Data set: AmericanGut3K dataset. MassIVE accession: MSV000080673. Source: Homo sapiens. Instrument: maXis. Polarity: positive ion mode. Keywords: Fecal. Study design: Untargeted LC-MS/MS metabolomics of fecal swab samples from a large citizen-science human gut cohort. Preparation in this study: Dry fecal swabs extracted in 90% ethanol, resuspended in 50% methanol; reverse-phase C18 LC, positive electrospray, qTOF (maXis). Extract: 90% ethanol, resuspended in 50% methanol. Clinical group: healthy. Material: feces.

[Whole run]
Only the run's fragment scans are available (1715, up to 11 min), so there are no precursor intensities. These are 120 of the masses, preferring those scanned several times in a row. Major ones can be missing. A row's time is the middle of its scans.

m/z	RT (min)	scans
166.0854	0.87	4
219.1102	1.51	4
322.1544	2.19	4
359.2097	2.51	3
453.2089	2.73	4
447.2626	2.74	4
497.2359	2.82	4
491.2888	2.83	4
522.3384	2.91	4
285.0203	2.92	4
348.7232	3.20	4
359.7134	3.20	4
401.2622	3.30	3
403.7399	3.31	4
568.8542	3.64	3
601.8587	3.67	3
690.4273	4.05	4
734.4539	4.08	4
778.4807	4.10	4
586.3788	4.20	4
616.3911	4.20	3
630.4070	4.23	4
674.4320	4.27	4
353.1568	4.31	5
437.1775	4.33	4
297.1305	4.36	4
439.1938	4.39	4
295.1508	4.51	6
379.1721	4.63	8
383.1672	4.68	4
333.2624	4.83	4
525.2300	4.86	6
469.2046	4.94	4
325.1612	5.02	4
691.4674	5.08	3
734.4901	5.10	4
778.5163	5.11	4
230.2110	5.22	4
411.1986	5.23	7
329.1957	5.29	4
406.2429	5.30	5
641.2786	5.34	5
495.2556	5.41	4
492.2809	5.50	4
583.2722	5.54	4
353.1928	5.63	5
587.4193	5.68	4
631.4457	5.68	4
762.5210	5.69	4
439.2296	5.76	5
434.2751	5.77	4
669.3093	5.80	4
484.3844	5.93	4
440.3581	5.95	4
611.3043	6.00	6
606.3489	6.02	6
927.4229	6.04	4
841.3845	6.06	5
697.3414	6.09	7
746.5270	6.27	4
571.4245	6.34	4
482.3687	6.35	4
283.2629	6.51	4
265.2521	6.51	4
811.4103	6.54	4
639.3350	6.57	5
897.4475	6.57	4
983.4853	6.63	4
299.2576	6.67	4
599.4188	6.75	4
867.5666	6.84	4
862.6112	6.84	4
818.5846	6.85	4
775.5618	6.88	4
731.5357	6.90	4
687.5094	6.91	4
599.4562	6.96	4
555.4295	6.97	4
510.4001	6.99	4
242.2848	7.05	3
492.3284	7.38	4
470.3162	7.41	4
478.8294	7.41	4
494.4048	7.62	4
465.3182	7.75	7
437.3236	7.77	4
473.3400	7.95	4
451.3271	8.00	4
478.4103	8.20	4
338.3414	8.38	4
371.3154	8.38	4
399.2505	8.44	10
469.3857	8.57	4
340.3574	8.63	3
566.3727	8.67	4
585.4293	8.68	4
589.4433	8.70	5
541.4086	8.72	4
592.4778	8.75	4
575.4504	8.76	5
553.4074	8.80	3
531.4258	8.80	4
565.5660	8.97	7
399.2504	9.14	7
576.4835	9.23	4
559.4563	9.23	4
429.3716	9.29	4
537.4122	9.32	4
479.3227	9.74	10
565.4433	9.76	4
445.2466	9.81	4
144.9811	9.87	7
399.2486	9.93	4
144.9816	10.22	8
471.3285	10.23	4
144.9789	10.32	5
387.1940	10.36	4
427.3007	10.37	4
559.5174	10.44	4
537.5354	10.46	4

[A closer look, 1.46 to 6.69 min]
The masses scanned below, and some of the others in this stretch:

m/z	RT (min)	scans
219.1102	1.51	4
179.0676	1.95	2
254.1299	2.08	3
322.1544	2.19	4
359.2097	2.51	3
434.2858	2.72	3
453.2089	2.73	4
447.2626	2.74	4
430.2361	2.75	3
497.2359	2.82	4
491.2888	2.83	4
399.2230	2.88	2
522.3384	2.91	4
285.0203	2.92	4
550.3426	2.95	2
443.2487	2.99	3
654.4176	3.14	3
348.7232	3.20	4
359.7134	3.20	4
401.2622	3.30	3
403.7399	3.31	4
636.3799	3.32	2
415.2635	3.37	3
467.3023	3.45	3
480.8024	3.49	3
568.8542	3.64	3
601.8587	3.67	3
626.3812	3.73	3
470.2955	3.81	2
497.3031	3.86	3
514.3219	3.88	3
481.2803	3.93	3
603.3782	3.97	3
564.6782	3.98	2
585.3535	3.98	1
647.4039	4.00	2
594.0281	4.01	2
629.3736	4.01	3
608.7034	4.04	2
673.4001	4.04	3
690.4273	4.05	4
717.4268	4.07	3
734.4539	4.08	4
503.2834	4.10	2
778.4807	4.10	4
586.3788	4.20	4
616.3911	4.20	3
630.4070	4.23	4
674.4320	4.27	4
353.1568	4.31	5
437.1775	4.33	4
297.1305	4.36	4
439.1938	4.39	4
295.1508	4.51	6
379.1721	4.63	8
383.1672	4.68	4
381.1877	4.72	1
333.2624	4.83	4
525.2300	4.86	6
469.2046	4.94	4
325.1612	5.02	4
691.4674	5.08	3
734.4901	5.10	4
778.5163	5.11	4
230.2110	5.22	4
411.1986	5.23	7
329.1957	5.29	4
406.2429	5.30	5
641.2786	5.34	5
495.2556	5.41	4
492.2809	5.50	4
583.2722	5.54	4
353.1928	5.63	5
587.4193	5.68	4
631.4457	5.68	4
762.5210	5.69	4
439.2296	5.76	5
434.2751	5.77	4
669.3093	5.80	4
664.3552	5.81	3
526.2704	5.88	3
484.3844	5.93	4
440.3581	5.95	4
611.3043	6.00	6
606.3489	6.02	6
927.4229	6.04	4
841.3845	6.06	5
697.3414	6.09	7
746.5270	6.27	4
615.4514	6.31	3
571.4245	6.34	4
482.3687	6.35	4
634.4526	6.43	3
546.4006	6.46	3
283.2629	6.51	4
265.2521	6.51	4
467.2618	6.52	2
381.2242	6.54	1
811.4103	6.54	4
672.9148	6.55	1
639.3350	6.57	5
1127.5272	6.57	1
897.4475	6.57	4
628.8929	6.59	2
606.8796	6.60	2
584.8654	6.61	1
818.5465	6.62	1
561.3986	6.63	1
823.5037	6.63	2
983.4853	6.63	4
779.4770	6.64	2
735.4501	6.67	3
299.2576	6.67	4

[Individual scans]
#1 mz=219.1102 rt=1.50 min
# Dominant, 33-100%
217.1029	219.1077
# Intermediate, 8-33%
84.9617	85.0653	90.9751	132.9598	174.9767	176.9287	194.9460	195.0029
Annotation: Best ion formula, uncertain: C10H16N2NaO2+. This ion alone may not settle the call.

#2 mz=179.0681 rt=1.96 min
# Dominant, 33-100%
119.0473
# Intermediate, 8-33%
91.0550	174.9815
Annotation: Best ion formula, uncertain: C8H12NaO3+. This scan alone may not settle the call. (p = 0.71).
Fragment ions: m/z 119.0473 C6H8NaO+ loss of C2H4O2; m/z 91.0550 C7H7+

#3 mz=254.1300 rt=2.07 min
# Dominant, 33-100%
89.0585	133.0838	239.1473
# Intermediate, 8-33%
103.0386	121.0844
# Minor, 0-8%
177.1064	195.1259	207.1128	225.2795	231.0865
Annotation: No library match. No confident formula.

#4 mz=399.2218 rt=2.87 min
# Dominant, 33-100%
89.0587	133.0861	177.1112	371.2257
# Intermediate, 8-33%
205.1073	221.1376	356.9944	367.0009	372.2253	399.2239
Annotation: Ion C17H35O10+, likely [M+H]+ of C17H34O10; structure open. (p = 0.91).
Fragment ions: m/z 399.2239 C17H35O10+ (precursor); m/z 371.2257 C16H35O9+ loss of CO; m/z 221.1376 C10H21O5+ loss of C7H14O5; m/z 205.1073 C9H17O5+ loss of C8H18O5; m/z 133.0861 C6H13O3+; m/z 89.0587 C4H9O2+
Possible structures for C17H34O10 [M+H]+ (probability): O=COCCOCCOCCOCCOCCOCCOCCOCCO (in silico) (0.18); O=C(O)CCOCCOCCOCCOCCOCCOCCOCCO (0.09); none of these (0.73)

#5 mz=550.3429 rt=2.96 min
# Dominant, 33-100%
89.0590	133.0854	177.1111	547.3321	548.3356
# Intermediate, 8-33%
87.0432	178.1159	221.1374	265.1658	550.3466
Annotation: Ion C23H52NO13+, likely [M+NH4]+ of C23H48O13; structure open. (p = 0.98).
Fragment ions: m/z 550.3466 C23H52NO13+ (precursor); m/z 265.1658 C15H23NO3+•; m/z 221.1374 C10H21O5+; m/z 133.0854 C6H13O3+; m/z 89.0590 C4H9O2+; m/z 87.0432 C4H7O2+
Possible structures for C23H48O13 [M+NH4]+ (probability): OCCOCCOCCOCCOCCOCCOCCOCCOCCOCCOCCOCO (in silico) (0.06); OCCOCCOCCOCCOCCOCCOCCOCCOCCOCCOCC(O)CO (in silico) (0.05); none of these (0.89)

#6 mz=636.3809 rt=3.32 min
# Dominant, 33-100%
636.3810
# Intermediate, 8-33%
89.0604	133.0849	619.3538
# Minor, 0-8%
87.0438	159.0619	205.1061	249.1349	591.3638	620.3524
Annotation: Composition C27H58NO15+; not identified further. (p = 0.90).
Fragment ions: m/z 636.3810 C27H58NO15+ (precursor); m/z 619.3538 C27H55O15+ loss of NH3; m/z 249.1349 C14H19NO3+•; m/z 205.1061 C9H17O5+; m/z 133.0849 C6H13O3+; m/z 89.0604 C4H9O2+; m/z 87.0438 C4H7O2+
Possible structures for C27H54O15 [M+NH4]+ (probability): O=C(O)CCOCCOCCOCCOCCOCCOCCOCCOCCOCCOCCOCCOCCO (0.29); COC(=O)COCCOCCOCCOCCOCCOCCOCCOCCOCCOCCOCCOCCO (0.07); none of these (0.64)

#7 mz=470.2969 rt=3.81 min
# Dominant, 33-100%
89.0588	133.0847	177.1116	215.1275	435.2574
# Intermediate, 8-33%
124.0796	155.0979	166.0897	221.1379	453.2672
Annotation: Ion C21H44NO10+, likely [M+NH4]+ of C21H40O10; structure open. (p = 0.90).
Fragment ions: m/z 453.2672 C21H41O10+ loss of NH3; m/z 435.2574 C21H39O9+ loss of H2O + NH3; m/z 221.1379 C10H21O5+; m/z 215.1275 C11H19O4+; m/z 133.0847 C6H13O3+; m/z 89.0588 C4H9O2+
Possible structures for C21H40O10 [M+NH4]+ (probability): O=C(O)CCCCCCCC(=O)OCCOCCOCCOCCOCCOCCO (in silico) (0.17); none of these (0.83)

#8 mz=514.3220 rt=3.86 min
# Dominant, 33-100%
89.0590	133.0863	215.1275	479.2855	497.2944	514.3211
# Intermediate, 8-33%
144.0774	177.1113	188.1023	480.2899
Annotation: Ion C23H48NO11+, likely [M+NH4]+ of C23H44O11; structure open. (p = 0.92).
Fragment ions: m/z 514.3211 C23H48NO11+ (precursor); m/z 497.2944 C23H45O11+ loss of NH3; m/z 479.2855 C23H43O10+ loss of H2O + NH3; m/z 215.1275 C11H19O4+; m/z 133.0863 C6H13O3+; m/z 89.0590 C4H9O2+
Possible structures for C23H44O11 [M+NH4]+ (probability): O=C(O)CCCCCCCC(=O)OCCOCCOCCOCCOCCOCCOCCO (in silico) (0.20); none of these (0.80)

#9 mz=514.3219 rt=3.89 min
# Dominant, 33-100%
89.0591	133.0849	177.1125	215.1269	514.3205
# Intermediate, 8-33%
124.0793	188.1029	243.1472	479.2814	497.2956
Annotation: Ion C23H48NO11+, likely [M+NH4]+ of C23H44O11; structure open. (p = 0.91).
Fragment ions: m/z 514.3205 C23H48NO11+ (precursor); m/z 497.2956 C23H45O11+ loss of NH3; m/z 479.2814 C23H43O10+ loss of H2O + NH3; m/z 215.1269 C11H19O4+; m/z 133.0849 C6H13O3+; m/z 89.0591 C4H9O2+
Possible structures for C23H44O11 [M+NH4]+ (probability): O=C(O)CCCCCCCC(=O)OCCOCCOCCOCCOCCOCCOCCO (in silico) (0.18); none of these (0.82)

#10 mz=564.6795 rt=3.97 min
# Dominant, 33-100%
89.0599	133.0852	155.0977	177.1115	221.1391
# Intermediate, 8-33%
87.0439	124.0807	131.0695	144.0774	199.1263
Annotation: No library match. No confident formula. Fragments with one fitting formula: 89.0599 C4H9O2+, 87.0439 C4H7O2+.

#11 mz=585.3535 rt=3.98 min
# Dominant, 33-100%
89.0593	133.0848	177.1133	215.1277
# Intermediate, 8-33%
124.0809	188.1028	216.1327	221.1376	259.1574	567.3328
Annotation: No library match. No confident formula. Fragments with one fitting formula: 89.0593 C4H9O2+.

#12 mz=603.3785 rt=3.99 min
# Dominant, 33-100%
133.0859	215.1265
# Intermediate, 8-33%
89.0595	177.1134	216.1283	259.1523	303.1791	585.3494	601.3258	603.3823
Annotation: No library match. No confident formula. Fragments with one fitting formula: 133.0859 C6H13O3+, 89.0595 C4H9O2+.

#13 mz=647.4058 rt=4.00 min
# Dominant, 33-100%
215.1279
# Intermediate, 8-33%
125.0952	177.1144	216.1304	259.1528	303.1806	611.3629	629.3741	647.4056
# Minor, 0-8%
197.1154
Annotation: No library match. No confident formula.

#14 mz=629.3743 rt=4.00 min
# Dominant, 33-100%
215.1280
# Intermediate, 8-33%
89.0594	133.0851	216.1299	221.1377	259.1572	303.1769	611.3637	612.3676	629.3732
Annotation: Ion C29H57O14+, likely [M+H]+ of C29H56O14; structure open. (p = 0.96).
Fragment ions: m/z 629.3732 C29H57O14+ (precursor); m/z 611.3637 C29H55O13+ loss of H2O; m/z 221.1377 C10H21O5+; m/z 215.1280 C11H19O4+; m/z 133.0851 C6H13O3+; m/z 89.0594 C4H9O2+
Possible structures for C29H56O14 [M+H]+ (probability): O=C(O)CCCCCCCC(=O)OCCOCCOCCOCCOCCOCCOCCOCCOCCOCCO (in silico) (0.20); none of these (0.80)

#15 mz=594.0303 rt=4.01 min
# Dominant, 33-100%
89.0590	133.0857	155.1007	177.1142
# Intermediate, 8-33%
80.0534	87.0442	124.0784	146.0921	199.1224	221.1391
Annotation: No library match. No confident formula. Fragments with one fitting formula: 89.0590 C4H9O2+, 87.0442 C4H7O2+.

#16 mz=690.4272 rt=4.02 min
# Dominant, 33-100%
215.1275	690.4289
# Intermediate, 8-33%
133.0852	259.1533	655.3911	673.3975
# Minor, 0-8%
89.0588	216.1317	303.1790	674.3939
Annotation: Ion C31H64NO15+, likely [M+NH4]+ of C31H60O15; structure open. (p = 0.91).
Fragment ions: m/z 690.4289 C31H64NO15+ (precursor); m/z 674.3939 C30H60NO15+ loss of CH4; m/z 673.3975 C31H61O15+ loss of NH3; m/z 655.3911 C31H59O14+ loss of H2O + NH3; m/z 303.1790 C15H27O6+; m/z 259.1533 C13H23O5+; m/z 215.1275 C11H19O4+; m/z 133.0852 C6H13O3+; m/z 89.0588 C4H9O2+
Possible structures for C31H60O15 [M+NH4]+ (probability): O=C(O)CCCCCCCC(=O)OCCOCCOCCOCCOCCOCCOCCOCCOCCOCCOCCO (in silico) (0.19); none of these (0.81)

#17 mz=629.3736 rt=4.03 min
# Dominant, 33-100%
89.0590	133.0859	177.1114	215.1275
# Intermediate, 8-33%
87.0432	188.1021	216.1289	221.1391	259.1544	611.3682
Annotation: Ion C29H57O14+, likely [M+H]+ of C29H56O14; structure open. This scan alone may not settle the call. (p = 0.74).
Fragment ions: m/z 259.1544 C13H23O5+; m/z 221.1391 C10H21O5+; m/z 215.1275 C11H19O4+; m/z 133.0859 C6H13O3+; m/z 89.0590 C4H9O2+; m/z 87.0432 C4H7O2+
Possible structures for C29H56O14 [M+H]+ (probability): C#CCOCCOCCOCCOCCOCCOCCOCCOCCOCCOCCOCCOCCOCCO (0.31); none of these (0.69)

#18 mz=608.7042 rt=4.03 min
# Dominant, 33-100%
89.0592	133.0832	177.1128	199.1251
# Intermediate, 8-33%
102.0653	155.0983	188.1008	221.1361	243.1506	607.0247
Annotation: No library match. No confident formula. Fragments with one fitting formula: 102.0653 C3H8N3O+, 89.0592 C4H9O2+.

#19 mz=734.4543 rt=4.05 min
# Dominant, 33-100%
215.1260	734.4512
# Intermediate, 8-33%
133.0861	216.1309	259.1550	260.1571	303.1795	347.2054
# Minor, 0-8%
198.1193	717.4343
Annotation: Ion C33H68NO16+, likely [M+NH4]+ of C33H64O16; structure open. (p = 0.89).
Fragment ions: m/z 734.4512 C33H68NO16+ (precursor); m/z 347.2054 C17H31O7+; m/z 303.1795 C15H27O6+; m/z 259.1550 C13H23O5+; m/z 215.1260 C11H19O4+; m/z 133.0861 C6H13O3+
Possible structures for C33H64O16 [M+NH4]+ (probability): O=C(O)CCCCCCCC(=O)OCCOCCOCCOCCOCCOCCOCCOCCOCCOCCOCCOCCO (in silico) (0.19); none of these (0.81)

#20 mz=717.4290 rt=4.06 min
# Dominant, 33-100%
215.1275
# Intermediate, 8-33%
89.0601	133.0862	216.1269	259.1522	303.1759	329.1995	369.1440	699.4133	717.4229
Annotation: Elutes with scan 19, and the two masses fit one molecule, C33H64O16, as [M+NH4]+ there and [M+H]+ here. The ion is then C33H65O16+.
Fragment ions: m/z 717.4229 C33H65O16+ (precursor); m/z 699.4133 C33H63O15+ loss of H2O; m/z 259.1522 C13H23O5+; m/z 215.1275 C11H19O4+; m/z 133.0862 C6H13O3+; m/z 89.0601 C4H9O2+
Possible structures for C33H64O16 [M+H]+ (probability): O=C(O)CCCCCCCC(=O)OCCOCCOCCOCCOCCOCCOCCOCCOCCOCCOCCOCCO (in silico) (0.17); none of these (0.83)

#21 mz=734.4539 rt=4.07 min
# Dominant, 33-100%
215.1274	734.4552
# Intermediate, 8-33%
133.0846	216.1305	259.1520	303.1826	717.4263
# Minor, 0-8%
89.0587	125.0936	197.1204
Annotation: Ion C33H68NO16+, likely [M+NH4]+ of C33H64O16; structure open. (p = 0.82).
Fragment ions: m/z 734.4552 C33H68NO16+ (precursor); m/z 717.4263 C33H65O16+ loss of NH3; m/z 303.1826 C18H25NO3+•; m/z 259.1520 C13H23O5+; m/z 215.1274 C11H19O4+; m/z 133.0846 C6H13O3+; m/z 89.0587 C4H9O2+

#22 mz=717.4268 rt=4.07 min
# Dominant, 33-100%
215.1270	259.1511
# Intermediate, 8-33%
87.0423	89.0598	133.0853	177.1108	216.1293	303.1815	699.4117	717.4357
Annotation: Appears at about the same time as scan 19, and the two masses fit one molecule, C33H64O16, as [M+NH4]+ there and [M+H]+ here. The ion is then C33H65O16+.
Fragment ions: m/z 699.4117 C33H63O15+ loss of H2O; m/z 303.1815 C15H27O6+; m/z 215.1270 C11H19O4+; m/z 133.0853 C6H13O3+; m/z 89.0598 C4H9O2+

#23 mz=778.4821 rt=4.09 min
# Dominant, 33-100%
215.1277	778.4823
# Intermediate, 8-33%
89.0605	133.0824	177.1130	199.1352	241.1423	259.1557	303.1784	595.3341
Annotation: Ion C35H72NO17+, likely [M+NH4]+ of C35H68O17; structure open. This scan alone may not settle the call. (p = 0.77).
Fragment ions: m/z 778.4823 C35H72NO17+ (precursor); m/z 303.1784 C15H27O6+; m/z 259.1557 C16H21NO2+•; m/z 241.1423 C13H21O4+; m/z 215.1277 C11H19O4+; m/z 89.0605 C4H9O2+
Possible structures for C35H68O17 [M+NH4]+ (probability): O=C(O)CCCCCCCC(=O)OCCOCCOCCOCCOCCOCCOCCOCCOCCOCCOCCOCCOCCO (in silico) (0.15); none of these (0.85)

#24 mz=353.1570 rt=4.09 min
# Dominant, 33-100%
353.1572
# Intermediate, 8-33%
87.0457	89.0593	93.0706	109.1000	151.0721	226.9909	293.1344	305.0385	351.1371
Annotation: Best ion formula, uncertain: C16H26NaO7+.

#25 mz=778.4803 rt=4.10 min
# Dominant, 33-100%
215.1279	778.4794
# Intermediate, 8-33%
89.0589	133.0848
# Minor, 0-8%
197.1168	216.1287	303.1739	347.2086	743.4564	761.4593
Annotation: Best ion formula, uncertain: C35H72NO17+. (p = 0.57).
Fragment ions: m/z 778.4794 C35H72NO17+ (precursor); m/z 303.1739 C22H23O+; m/z 215.1279 C11H19O4+; m/z 197.1168 C11H17O3+; m/z 133.0848 C6H13O3+; m/z 89.0589 C4H9O2+
Possible structures for C35H68O17 [M+NH4]+ (probability): C#CCOCCOCCOCCOCCOCCOCCOCCOCCOCCOCCOCCOCCOCCOCCOCCOCCO (0.29); none of these (0.71)

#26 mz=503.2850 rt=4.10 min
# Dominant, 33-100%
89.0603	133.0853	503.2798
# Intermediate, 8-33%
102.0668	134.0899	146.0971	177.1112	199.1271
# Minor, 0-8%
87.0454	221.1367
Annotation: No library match. No confident formula. Fragments with one fitting formula: 146.0971 C10H12N+, 89.0603 C4H9O2+.

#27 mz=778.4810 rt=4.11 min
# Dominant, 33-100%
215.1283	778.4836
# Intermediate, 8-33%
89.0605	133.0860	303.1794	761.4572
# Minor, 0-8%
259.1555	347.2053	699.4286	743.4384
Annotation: Ion C35H72NO17+, likely [M+NH4]+ of C35H68O17; structure open. This scan alone may not settle the call. (p = 0.84).
Fragment ions: m/z 778.4836 C35H72NO17+ (precursor); m/z 743.4384 C35H67O16+ loss of H2O + NH3; m/z 347.2053 C17H31O7+; m/z 303.1794 C15H27O6+; m/z 259.1555 C16H21NO2+•; m/z 215.1283 C11H19O4+; m/z 133.0860 C6H13O3+; m/z 89.0605 C4H9O2+
Possible structures for C35H68O17 [M+NH4]+ (probability): O=C(O)CCCCCCCC(=O)OCCOCCOCCOCCOCCOCCOCCOCCOCCOCCOCCOCCOCCO (in silico) (0.16); none of these (0.84)

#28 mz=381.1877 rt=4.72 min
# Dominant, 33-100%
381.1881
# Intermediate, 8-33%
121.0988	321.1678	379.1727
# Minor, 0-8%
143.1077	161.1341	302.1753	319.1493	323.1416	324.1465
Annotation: Ion C18H30NaO7+, likely [M+Na]+ of C18H30O7; structure open. (p = 0.92).
Fragment ions: m/z 381.1881 C18H30NaO7+ (precursor); m/z 319.1493 C16H24NaO5+ loss of C2H6O2
Possible structures for C18H30O7 [M+Na]+ (probability): 2-[6-(2,4-diacetyloxybutyl)-3-methyloxan-2-yl]ethyl acetate, CC(=O)OCCC(CC1CCC(C)C(CCOC(C)=O)O1)OC(C)=O (0.15); none of these (0.85)

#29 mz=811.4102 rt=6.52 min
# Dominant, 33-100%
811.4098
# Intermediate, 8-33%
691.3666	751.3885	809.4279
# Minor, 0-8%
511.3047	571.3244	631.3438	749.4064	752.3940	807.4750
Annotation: Best ion formula, uncertain: C39H64NaO16+. This scan alone may not settle the call. (p = 0.81).
Fragment ions: m/z 811.4098 C39H64NaO16+ (precursor); m/z 749.4064 C38H62NaO13+ loss of CH2O3; m/z 631.3438 C33H52NaO10+ loss of C6H12O6; m/z 571.3244 C31H48NaO8+; m/z 511.3047 C29H44NaO6+

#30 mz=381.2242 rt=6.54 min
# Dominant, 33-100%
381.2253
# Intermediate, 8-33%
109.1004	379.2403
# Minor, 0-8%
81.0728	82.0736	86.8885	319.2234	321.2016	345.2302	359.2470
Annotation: Best ion formula, uncertain: C19H34NaO6+. This scan alone may not settle the call.

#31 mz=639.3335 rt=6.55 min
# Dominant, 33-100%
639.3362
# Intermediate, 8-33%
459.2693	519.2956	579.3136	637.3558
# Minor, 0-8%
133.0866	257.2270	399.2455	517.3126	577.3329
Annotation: Best ion formula, uncertain: C31H52NaO12+. This scan alone may not settle the call. (p = 0.77).
Fragment ions: m/z 639.3362 C31H52NaO12+ (precursor); m/z 579.3136 C29H48NaO10+ loss of C2H4O2; m/z 577.3329 C30H50NaO9+ loss of CH2O3; m/z 519.2956 C29H43O8+; m/z 459.2693 C25H40NaO6+ loss of C6H12O6; m/z 257.2270 C19H29+; m/z 133.0866 C6H13O3+

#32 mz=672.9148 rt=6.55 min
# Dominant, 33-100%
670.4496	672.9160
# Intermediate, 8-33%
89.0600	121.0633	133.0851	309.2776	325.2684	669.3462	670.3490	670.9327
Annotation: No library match. No confident formula. Fragments with one fitting formula: 89.0600 C4H9O2+.

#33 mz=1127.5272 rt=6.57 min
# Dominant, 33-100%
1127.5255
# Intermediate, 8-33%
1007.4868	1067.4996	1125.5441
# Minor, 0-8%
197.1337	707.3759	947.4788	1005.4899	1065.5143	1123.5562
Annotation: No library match. No confident formula. Losses from the precursor: C2H4O2 to 1067.4996.

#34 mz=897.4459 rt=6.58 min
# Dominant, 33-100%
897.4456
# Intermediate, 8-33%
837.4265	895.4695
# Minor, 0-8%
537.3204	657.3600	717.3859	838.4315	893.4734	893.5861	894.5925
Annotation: Best ion formula, uncertain: C43H70NaO18+. This scan alone may not settle the call.

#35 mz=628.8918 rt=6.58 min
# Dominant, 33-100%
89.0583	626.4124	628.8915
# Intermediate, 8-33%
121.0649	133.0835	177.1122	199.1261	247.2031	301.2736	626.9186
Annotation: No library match. No confident formula. Fragments with one fitting formula: 121.0649 C8H9O+.

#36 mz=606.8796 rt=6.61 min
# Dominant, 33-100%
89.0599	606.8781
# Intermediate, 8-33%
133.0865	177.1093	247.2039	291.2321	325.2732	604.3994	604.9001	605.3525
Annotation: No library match. No confident formula. Fragments with one fitting formula: 133.0865 C6H13O3+, 89.0599 C4H9O2+.

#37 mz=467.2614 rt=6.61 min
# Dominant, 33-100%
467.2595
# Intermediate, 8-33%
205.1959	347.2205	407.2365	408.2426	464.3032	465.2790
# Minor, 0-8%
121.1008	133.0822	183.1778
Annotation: Best ion formula, uncertain: C23H40NaO8+.

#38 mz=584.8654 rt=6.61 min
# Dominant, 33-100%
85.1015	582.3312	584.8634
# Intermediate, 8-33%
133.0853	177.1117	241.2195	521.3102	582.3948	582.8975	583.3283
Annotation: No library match. No confident formula. Fragments with one fitting formula: 85.1015 C6H13+.

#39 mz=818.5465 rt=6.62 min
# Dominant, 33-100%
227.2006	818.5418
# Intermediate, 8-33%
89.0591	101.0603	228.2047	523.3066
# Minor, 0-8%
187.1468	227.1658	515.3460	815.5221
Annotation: Ion C39H80NO16+, likely [M+NH4]+ of C39H76O16; structure open. This scan alone may not settle the call. (p = 0.88).
Fragment ions: m/z 818.5418 C39H80NO16+ (precursor); m/z 227.2006 C14H27O2+; m/z 187.1468 C14H19+; m/z 101.0603 C5H9O2+; m/z 89.0591 C4H9O2+

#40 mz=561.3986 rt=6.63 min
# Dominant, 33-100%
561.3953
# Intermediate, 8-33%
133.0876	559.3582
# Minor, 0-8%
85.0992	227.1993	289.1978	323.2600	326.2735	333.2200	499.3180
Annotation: Best ion formula, uncertain: C28H58NaO9+. This scan alone may not settle the call.

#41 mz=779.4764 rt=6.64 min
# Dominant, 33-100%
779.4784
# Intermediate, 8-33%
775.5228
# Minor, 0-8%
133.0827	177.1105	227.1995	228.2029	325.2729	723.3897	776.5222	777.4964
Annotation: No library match. No confident formula.

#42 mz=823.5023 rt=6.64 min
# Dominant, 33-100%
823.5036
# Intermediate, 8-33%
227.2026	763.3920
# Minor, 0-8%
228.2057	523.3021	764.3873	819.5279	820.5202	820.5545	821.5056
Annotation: Appears at about the same time as scan 39, and the two masses fit one molecule, C39H76O16, as [M+NH4]+ there and [M+Na]+ here. That would make the ion C39H76NaO16+.

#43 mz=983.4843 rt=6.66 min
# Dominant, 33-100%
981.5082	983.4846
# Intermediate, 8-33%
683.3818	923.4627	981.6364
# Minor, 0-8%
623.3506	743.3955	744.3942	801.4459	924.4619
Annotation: Best ion formula, uncertain: C47H76NaO20+. This scan alone may not settle the call. (p = 0.79).
Fragment ions: m/z 983.4846 C47H76NaO20+ (precursor); m/z 924.4619 C45H73NaO18+•; m/z 744.3942 C37H60O15+•; m/z 743.3955 C39H60NaO12+

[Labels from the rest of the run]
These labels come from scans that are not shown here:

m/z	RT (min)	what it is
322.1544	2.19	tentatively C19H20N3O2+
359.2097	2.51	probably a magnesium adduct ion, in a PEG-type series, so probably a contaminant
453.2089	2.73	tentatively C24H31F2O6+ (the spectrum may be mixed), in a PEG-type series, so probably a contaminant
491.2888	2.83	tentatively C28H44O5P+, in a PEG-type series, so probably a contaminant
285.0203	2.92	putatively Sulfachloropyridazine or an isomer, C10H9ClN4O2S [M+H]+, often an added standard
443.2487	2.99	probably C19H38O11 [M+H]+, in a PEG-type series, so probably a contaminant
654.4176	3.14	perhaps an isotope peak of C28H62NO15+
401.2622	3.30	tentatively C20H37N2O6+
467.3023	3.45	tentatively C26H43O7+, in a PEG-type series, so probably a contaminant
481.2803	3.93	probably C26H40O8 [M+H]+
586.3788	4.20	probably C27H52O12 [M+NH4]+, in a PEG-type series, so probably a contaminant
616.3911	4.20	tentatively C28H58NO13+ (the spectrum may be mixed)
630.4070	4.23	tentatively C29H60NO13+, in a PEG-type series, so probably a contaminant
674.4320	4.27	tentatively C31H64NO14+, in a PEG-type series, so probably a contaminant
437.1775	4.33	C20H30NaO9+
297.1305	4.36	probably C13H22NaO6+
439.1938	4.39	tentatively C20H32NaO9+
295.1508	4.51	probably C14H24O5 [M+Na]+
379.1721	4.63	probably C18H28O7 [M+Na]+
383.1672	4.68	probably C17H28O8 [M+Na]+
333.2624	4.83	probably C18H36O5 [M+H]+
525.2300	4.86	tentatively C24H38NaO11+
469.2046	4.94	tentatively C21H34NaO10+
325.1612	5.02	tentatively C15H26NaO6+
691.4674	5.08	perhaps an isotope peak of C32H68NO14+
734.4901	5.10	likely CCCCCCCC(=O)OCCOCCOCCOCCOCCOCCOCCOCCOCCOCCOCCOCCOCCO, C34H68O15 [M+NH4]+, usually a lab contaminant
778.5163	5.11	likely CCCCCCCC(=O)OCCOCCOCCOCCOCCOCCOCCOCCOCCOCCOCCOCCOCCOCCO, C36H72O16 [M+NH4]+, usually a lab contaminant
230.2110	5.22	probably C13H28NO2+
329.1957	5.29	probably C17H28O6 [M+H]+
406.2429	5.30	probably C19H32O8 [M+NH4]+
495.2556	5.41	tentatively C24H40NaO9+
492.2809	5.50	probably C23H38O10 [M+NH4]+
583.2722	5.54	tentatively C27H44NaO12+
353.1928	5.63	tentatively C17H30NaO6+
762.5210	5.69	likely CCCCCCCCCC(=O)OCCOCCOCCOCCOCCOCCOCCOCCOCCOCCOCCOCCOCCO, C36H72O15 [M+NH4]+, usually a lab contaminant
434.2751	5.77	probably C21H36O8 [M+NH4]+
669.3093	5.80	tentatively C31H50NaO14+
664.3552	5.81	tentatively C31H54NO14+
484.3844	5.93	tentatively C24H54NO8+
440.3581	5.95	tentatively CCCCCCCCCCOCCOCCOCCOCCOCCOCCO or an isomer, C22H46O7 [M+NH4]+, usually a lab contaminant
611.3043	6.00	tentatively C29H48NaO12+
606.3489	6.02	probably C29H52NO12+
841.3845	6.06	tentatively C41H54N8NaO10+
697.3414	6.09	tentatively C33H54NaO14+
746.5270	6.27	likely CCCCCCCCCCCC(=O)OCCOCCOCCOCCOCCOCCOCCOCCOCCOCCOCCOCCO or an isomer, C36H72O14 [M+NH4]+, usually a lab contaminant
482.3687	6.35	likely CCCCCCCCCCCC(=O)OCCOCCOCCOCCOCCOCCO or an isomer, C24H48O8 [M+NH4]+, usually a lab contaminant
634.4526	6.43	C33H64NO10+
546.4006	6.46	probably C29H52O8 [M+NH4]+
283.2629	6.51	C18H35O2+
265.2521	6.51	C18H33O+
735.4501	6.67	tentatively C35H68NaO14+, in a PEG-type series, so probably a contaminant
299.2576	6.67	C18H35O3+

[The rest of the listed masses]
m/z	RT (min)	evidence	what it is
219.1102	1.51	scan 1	tentatively C10H16N2NaO2+
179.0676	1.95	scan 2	tentatively C8H12NaO3+
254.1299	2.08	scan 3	unknown
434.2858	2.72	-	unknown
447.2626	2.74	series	likely a PEG-type polymer or detergent, one of a series with steps of C2H4O
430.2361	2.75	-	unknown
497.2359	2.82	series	likely a PEG-type polymer or detergent, one of a series with steps of C2H4O
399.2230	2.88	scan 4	probably C17H34O10 [M+H]+, in a PEG-type series, so probably a contaminant
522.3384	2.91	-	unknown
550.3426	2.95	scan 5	probably C23H48O13 [M+NH4]+
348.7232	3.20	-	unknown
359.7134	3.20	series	likely a PEG-type polymer or detergent, one of a series with steps of C2H4O
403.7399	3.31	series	likely a PEG-type polymer or detergent, one of a series with steps of C2H4O
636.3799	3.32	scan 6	C27H58NO15+
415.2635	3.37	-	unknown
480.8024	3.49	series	likely a PEG-type polymer or detergent, one of a series with steps of C2H4O
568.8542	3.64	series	likely a PEG-type polymer or detergent, one of a series with steps of C2H4O
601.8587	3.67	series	likely a PEG-type polymer or detergent, one of a series with steps of C2H4O
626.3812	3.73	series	likely a PEG-type polymer or detergent, one of a series with steps of C2H4O
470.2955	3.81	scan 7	probably C21H40O10 [M+NH4]+
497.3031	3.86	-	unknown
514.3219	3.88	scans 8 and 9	probably C23H44O11 [M+NH4]+
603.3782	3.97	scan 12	unknown
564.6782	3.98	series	likely a PEG-type polymer or detergent, one of a series with steps of C2H4O
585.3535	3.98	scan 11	unknown
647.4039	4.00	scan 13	unknown
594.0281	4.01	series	likely a PEG-type polymer or detergent, one of a series with steps of C2H4O
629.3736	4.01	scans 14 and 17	probably C29H56O14 [M+H]+, in a PEG-type series, so probably a contaminant
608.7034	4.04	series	likely a PEG-type polymer or detergent, one of a series with steps of C2H4O
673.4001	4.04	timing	probably [M+H]+ of the molecule that gives 690.4273 (C31H60O15)
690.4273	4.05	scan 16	probably C31H60O15 [M+NH4]+
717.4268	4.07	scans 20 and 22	probably C33H64O16 [M+H]+, in a PEG-type series, so probably a contaminant
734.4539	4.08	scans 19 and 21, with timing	probably [M+NH4]+ of the molecule that gives 717.4268 (C33H64O16), in a PEG-type series, so probably a contaminant
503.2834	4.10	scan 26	unknown
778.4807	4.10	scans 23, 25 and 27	probably C35H68O17 [M+NH4]+
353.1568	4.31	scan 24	tentatively C16H26NaO7+
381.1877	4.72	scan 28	probably C18H30O7 [M+Na]+
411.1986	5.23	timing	probably [M+Na]+ of the molecule that gives 406.2429 (C19H32O8)
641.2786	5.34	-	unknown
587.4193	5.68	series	likely a PEG-type polymer or detergent, one of a series with steps of C2H4O
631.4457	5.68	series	likely a PEG-type polymer or detergent, one of a series with steps of C2H4O
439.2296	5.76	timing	probably [M+Na]+ of the molecule that gives 434.2751 (C21H36O8)
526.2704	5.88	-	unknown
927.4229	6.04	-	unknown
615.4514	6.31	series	likely a PEG-type polymer or detergent, one of a series with steps of C2H4O
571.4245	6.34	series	likely a PEG-type polymer or detergent, one of a series with steps of C2H4O
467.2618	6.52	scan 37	tentatively C23H40NaO8+
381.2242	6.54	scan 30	tentatively C19H34NaO6+
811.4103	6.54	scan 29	tentatively C39H64NaO16+
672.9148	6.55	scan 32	unknown
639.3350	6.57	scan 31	tentatively C31H52NaO12+
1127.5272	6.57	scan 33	unknown
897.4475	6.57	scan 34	tentatively C43H70NaO18+
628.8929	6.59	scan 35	unknown
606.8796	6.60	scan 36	unknown
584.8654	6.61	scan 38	unknown
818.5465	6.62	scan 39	probably C39H76O16 [M+NH4]+
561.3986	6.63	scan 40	tentatively C28H58NaO9+
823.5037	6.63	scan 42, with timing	probably [M+Na]+ of the molecule that gives 818.5465 (C39H76O16)
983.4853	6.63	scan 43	tentatively C47H76NaO20+
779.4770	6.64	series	likely a PEG-type polymer or detergent, one of a series with steps of C2H4O

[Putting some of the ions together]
- At 4.05 min, 2 masses probably come from one molecule, C31H60O15: 690.4273 [M+NH4]+ and 673.4001 [M+H]+.
- At 4.07 min, 2 masses probably come from one molecule, C33H64O16, in a PEG-type series, so probably a contaminant: 717.4268 [M+H]+ and 734.4539 [M+NH4]+.
- At 5.30 min, 2 masses probably come from one molecule, C19H32O8: 406.2429 [M+NH4]+ and 411.1986 [M+Na]+.
- At 5.77 min, 2 masses probably come from one molecule, C21H36O8: 434.2751 [M+NH4]+ and 439.2296 [M+Na]+.
- At 6.62 min, 2 masses probably come from one molecule, C39H76O16: 818.5465 [M+NH4]+ and 823.5037 [M+Na]+.